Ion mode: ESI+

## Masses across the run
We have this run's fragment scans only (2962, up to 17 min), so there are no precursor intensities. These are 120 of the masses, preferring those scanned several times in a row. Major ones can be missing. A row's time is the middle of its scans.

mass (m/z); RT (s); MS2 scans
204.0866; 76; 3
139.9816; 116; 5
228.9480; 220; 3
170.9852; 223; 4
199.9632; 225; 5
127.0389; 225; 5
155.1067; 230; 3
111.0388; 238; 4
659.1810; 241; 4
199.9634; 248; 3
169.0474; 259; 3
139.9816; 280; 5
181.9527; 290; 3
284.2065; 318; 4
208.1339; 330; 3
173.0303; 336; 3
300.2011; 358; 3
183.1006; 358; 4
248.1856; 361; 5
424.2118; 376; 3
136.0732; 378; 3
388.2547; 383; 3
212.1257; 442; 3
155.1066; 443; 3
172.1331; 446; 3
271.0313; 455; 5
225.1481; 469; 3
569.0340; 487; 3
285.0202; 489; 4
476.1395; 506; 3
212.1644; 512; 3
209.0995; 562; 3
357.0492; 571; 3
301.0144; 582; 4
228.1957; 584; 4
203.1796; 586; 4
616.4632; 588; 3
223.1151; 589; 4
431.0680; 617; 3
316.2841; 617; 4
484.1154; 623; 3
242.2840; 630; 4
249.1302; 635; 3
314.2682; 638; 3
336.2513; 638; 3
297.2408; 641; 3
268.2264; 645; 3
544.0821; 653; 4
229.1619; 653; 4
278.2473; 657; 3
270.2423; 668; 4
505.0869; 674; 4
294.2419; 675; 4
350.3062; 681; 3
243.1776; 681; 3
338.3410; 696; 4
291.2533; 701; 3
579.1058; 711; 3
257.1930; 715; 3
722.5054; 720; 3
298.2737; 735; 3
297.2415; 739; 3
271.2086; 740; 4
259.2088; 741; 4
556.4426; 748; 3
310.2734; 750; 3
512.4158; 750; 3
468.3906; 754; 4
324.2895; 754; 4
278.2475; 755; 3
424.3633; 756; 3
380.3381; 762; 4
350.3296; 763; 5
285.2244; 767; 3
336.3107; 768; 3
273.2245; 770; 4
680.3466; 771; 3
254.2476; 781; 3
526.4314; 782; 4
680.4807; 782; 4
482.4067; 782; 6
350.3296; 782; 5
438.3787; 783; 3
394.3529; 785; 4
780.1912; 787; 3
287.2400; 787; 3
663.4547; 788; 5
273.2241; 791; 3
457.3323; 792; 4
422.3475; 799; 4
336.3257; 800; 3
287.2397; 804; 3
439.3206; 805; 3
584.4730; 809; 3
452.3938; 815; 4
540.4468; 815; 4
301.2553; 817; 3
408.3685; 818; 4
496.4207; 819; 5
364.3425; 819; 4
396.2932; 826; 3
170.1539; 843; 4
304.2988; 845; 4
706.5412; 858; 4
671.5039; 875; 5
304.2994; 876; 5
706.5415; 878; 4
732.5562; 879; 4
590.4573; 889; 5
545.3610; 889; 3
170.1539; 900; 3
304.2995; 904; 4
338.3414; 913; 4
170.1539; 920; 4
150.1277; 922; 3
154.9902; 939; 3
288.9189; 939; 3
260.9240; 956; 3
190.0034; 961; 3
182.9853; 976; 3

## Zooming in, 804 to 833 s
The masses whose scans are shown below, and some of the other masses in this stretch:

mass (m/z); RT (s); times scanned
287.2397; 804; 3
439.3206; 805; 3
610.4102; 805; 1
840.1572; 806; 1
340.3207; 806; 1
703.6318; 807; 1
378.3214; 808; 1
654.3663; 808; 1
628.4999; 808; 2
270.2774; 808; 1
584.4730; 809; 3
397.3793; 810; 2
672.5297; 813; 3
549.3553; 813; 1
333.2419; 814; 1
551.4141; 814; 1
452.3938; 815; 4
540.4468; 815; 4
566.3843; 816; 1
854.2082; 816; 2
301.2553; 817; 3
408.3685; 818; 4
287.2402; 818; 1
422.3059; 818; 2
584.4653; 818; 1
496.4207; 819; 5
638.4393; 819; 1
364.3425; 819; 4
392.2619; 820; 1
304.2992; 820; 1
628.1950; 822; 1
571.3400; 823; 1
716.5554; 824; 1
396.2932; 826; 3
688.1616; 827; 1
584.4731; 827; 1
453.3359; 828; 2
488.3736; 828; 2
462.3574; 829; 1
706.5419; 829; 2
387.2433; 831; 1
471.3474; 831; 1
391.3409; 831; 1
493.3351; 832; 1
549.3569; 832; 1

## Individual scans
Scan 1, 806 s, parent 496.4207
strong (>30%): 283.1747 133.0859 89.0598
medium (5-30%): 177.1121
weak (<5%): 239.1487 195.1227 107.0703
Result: Fragments: 283.1747 C12H27O7+, 195.1227 C8H19O5+. C26H58NO7+; most likely C26H54O7 as [M+NH4]+. No structure assigned. Confidence 0.92. Class: Organooxygen compounds.

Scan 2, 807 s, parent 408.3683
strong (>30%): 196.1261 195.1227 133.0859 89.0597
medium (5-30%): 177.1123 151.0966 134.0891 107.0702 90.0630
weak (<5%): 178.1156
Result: [M+NH4]+ of C22H46O5; a weak lead is 2-[2-[2-(2-tetradecoxyethoxy)ethoxy]ethoxy]ethanol, CCCCCCCCCCCCCCOCCOCCOCCOCCO or something close to it. Confidence 0.61. Class: Organooxygen compounds.

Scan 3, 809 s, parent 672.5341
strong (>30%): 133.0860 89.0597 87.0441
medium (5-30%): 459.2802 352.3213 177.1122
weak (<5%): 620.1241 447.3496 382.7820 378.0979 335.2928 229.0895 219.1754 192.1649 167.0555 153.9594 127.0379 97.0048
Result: Small ions: 89.0597 C4H9O2+, 87.0441 C4H7O2+.

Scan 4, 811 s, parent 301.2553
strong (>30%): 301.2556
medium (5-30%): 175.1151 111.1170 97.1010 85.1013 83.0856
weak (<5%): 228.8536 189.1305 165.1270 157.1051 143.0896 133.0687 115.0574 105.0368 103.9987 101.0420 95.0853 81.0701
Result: Fragment formulas: 97.1010 C7H13+, 83.0856 C6H11+. C18H37OS+; most likely C18H36OS as [M+H]+. No structure assigned. Confidence 0.72.

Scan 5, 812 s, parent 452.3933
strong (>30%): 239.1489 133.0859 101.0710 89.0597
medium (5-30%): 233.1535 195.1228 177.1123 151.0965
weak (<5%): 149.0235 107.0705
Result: Assigned ions: 239.1489 C10H23O6+, 195.1228 C8H19O5+, 151.0965 C6H15O4+. Likely CCCCCCCCCCCCCCOCCOCCOCCOCCOCCO or a close isomer (C24H50O6, [M+NH4]+). Confidence 0.74. Class: Organooxygen compounds.

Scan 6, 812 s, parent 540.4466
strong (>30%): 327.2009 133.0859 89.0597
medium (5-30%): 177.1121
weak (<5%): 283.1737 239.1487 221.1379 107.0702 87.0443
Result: Fragment formulas: 327.2009 C14H31O8+, 283.1737 C12H27O7+. [M+NH4]+ of C28H58O8; a weak lead is CCCCCCCCCCCCCCOCCOCCOCCOCCOCCOCCOCCO or something close to it. Confidence 0.61. Class: Organooxygen compounds.

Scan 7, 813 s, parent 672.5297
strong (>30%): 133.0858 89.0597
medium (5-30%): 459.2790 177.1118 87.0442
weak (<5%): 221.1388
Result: Assigned ions: 133.0858 C6H13O3+, 89.0597 C4H9O2+, 87.0442 C4H7O2+. C34H74NO11+; most likely C34H70O11 as [M+NH4]+. No structure assigned. Confidence 0.93. Class: Organooxygen compounds.
Candidates for C34H70O11 [M+NH4]+, with the chance of each:
- CCCCCCCCCCCCCCOCCOCCOCCOCCOCCOCCOCCOCCOCCOCCO 28%
- CCCCCCCCCCCCC(C)OCCOCCOCCOCCOCCOCCOCCOCCOCCOCCO (in silico) 5%
- something else 67%

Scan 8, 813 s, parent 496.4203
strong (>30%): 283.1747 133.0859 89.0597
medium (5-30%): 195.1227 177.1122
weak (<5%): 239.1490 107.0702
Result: Assigned product ions: 283.1747 C12H27O7+, 239.1490 C10H23O6+, 195.1227 C8H19O5+. C26H58NO7+; most likely C26H54O7 as [M+NH4]+. No structure assigned. Confidence 0.92. Class: Organooxygen compounds.

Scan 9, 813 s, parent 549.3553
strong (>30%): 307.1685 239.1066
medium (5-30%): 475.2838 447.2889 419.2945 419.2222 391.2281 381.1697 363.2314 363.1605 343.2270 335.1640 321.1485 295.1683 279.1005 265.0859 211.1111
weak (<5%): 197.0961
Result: C35H49O5+; most likely C35H48O5 as [M+H]+. No structure assigned. Confidence 0.80.

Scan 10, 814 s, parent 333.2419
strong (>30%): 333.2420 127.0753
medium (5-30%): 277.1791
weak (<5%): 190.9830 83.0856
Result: Neutral losses: C4H8 to 277.1791. Peaks explained: 277.1791 C17H25O3+, 127.0753 C7H11O2+, 83.0856 C6H11+. Ion formula probably C21H33O3+. Confidence 0.89.
Candidates for C21H32O3 [M+H]+, with the chance of each:
- (4-butoxyphenyl) 4-butylcyclohexane-1-carboxylate, CCCCOc1ccc(OC(=O)C2CCC(CCCC)CC2)cc1 7%
- CC(C)(C)OC(=O)C=CC1=CCC2C(C)(C)CCCC2(C)C1C=O 4%
- something else 89%

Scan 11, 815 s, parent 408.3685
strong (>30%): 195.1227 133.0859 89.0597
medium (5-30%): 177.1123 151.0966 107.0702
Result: Assigned ions: 195.1227 C8H19O5+, 151.0966 C6H15O4+, 107.0702 C4H11O3+. [M+NH4]+ of C22H46O5; a weak lead is 2-[2-[2-(2-tetradecoxyethoxy)ethoxy]ethoxy]ethanol, CCCCCCCCCCCCCCOCCOCCOCCOCCO or something close to it. Confidence 0.65. Class: Organooxygen compounds.

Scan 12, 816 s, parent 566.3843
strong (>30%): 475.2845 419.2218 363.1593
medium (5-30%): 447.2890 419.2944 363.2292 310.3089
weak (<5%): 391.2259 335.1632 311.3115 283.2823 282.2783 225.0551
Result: Ion formula probably C35H52NO5+. This ion alone may not settle the call. Much of the strong signal is not assigned to this ion.

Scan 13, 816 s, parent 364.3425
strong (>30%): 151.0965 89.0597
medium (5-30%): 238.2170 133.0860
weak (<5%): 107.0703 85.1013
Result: [M+NH4]+ of C20H42O4; a weak lead is 2-[2-(2-tetradecoxyethoxy)ethoxy]ethanol, CCCCCCCCCCCCCCOCCOCCOCCO or something close to it. Confidence 0.60. Class: Organooxygen compounds.

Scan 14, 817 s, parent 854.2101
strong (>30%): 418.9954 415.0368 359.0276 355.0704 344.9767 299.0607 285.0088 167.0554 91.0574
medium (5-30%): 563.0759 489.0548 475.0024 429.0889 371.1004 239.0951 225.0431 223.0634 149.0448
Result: Likely siloxane background ion. Confidence 0.95.

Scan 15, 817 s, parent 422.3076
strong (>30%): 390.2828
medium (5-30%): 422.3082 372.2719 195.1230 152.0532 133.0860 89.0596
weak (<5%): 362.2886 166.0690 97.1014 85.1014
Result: Neutral losses: CH4O to 390.2828. Assigned ions: 390.2828 C24H40NOS+, 372.2719 C24H38NS+. Ion formula probably C25H44NO2S+. Confidence 0.57.

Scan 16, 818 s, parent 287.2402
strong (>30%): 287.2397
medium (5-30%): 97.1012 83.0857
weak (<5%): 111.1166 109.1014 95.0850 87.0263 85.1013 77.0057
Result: Assigned ions: 97.1012 C7H13+, 85.1013 C6H13+, 83.0857 C6H11+. C17H35OS+; most likely C17H34OS as [M+H]+. No structure assigned. Confidence 0.87.

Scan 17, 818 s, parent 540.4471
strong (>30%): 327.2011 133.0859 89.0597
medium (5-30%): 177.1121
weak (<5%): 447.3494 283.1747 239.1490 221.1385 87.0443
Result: Peaks explained: 327.2011 C14H31O8+, 239.1490 C10H23O6+. [M+NH4]+ of C28H58O8; a weak lead is CCCCCCCCCCCCCCOCCOCCOCCOCCOCCOCCOCCO or something close to it. Confidence 0.61. Class: Organooxygen compounds.

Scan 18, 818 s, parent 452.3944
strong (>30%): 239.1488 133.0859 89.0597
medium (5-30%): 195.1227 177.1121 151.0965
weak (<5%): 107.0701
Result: Assigned product ions: 239.1488 C10H23O6+, 195.1227 C8H19O5+, 151.0965 C6H15O4+. Likely CCCCCCCCCCCCCCOCCOCCOCCOCCOCCO or a close isomer (C24H50O6, [M+NH4]+). Confidence 0.75. Class: Organooxygen compounds.

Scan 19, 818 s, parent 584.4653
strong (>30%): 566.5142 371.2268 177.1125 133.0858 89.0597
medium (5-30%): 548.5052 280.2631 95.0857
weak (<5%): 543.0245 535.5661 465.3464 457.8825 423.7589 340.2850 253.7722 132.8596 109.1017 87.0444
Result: Small ions: 95.0857 C7H11+, 89.0597 C4H9O2+.

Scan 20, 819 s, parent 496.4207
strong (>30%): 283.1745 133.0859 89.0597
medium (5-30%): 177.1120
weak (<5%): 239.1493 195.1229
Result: Assigned product ions: 283.1745 C12H27O7+, 195.1229 C8H19O5+. C26H58NO7+; most likely C26H54O7 as [M+NH4]+. No structure assigned. Confidence 0.92. Class: Organooxygen compounds.

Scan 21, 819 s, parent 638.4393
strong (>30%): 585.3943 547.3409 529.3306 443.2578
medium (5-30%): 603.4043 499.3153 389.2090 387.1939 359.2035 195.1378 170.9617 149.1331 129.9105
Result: Neutral losses: H2O + NH3 to 603.4043. Small ions: 149.1331 C11H17+.

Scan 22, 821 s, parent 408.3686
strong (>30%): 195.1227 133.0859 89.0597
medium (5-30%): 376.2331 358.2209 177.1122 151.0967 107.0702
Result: Fragments: 195.1227 C8H19O5+, 151.0967 C6H15O4+, 107.0702 C4H11O3+. [M+NH4]+ of C22H46O5; a weak lead is 2-[2-[2-(2-tetradecoxyethoxy)ethoxy]ethoxy]ethanol, CCCCCCCCCCCCCCOCCOCCOCCOCCO or something close to it. Confidence 0.64. Class: Organooxygen compounds.

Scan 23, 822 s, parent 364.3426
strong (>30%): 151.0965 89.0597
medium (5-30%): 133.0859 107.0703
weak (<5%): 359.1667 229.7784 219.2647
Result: Assigned product ions: 151.0965 C6H15O4+, 107.0703 C4H11O3+. [M+NH4]+ of C20H42O4; a weak lead is 2-[2-(2-tetradecoxyethoxy)ethoxy]ethanol, CCCCCCCCCCCCCCOCCOCCOCCO or something close to it. Confidence 0.60. Class: Organooxygen compounds.

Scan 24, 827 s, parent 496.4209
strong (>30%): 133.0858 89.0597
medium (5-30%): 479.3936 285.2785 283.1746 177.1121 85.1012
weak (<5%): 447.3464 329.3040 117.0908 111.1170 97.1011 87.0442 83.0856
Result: Neutral losses: NH3 to 479.3936. [M+NH4]+ of C26H54O7; a weak lead is 3,6,9,12,15,18-Hexaoxadotriacontan-1-ol, CCCCCCCCCCCCCCOCCOCCOCCOCCOCCOCCO or something close to it. Confidence 0.59. Class: Organooxygen compounds.

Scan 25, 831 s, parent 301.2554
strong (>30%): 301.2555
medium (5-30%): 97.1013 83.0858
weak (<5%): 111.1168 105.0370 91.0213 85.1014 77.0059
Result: The ion is C18H37OS+. A better scan would help confirm this. Confidence 0.93.

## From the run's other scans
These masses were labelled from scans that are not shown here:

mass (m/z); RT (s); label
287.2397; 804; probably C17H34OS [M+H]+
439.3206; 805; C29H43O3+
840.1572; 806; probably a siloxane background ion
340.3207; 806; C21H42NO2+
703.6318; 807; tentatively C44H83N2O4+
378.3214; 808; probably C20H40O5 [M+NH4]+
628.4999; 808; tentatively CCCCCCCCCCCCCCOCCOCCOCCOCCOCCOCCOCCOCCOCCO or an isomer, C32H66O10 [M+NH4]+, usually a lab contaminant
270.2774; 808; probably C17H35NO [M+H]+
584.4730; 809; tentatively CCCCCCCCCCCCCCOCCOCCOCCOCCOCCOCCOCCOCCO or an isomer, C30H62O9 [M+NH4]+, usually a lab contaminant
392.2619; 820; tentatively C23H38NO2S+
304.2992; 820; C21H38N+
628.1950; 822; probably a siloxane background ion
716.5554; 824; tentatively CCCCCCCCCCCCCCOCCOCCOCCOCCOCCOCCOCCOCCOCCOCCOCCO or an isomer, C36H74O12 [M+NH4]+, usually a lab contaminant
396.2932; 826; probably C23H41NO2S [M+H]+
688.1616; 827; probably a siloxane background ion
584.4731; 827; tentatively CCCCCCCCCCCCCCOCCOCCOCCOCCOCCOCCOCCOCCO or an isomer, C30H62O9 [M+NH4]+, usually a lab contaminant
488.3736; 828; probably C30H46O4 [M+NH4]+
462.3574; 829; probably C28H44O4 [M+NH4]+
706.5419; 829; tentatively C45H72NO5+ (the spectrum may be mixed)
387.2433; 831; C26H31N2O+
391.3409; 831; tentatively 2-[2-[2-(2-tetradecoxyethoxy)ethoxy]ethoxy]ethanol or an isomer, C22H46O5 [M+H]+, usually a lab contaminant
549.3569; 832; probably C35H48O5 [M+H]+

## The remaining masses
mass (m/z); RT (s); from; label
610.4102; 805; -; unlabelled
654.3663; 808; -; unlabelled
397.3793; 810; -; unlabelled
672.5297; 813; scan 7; probably C34H70O11 [M+NH4]+, in a PEG-type series, so probably a contaminant
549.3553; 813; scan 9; probably C35H48O5 [M+H]+
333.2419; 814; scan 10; tentatively C21H33O3+
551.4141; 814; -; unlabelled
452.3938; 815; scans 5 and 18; likely CCCCCCCCCCCCCCOCCOCCOCCOCCOCCO or an isomer, C24H50O6 [M+NH4]+, usually a lab contaminant
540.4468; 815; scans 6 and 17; tentatively CCCCCCCCCCCCCCOCCOCCOCCOCCOCCOCCOCCO or an isomer, C28H58O8 [M+NH4]+, usually a lab contaminant
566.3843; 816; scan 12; tentatively C35H52NO5+ (the spectrum may be mixed)
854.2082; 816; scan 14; probably a siloxane background ion
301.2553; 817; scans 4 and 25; probably C18H36OS [M+H]+
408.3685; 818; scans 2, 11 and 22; tentatively 2-[2-[2-(2-tetradecoxyethoxy)ethoxy]ethoxy]ethanol or an isomer, C22H46O5 [M+NH4]+, usually a lab contaminant
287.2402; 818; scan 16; probably C17H34OS [M+H]+
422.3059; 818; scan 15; tentatively C25H44NO2S+
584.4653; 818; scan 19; unlabelled
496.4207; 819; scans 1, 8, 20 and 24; tentatively 3,6,9,12,15,18-Hexaoxadotriacontan-1-ol or an isomer, C26H54O7 [M+NH4]+, usually a lab contaminant
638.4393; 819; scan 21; unlabelled
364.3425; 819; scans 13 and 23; tentatively 2-[2-(2-tetradecoxyethoxy)ethoxy]ethanol or an isomer, C20H42O4 [M+NH4]+, usually a lab contaminant
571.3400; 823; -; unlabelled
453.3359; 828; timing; probably [M+H-H2O]+ of the molecule that gives 488.3736 (C30H46O4)
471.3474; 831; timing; probably [M+H]+ of the molecule that gives 488.3736 (C30H46O4)
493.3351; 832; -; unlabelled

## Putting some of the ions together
- At 828 s, 3 masses probably come from one molecule, C30H46O4: 488.3736 [M+NH4]+, 471.3474 [M+H]+ and 453.3359 [M+H-H2O]+.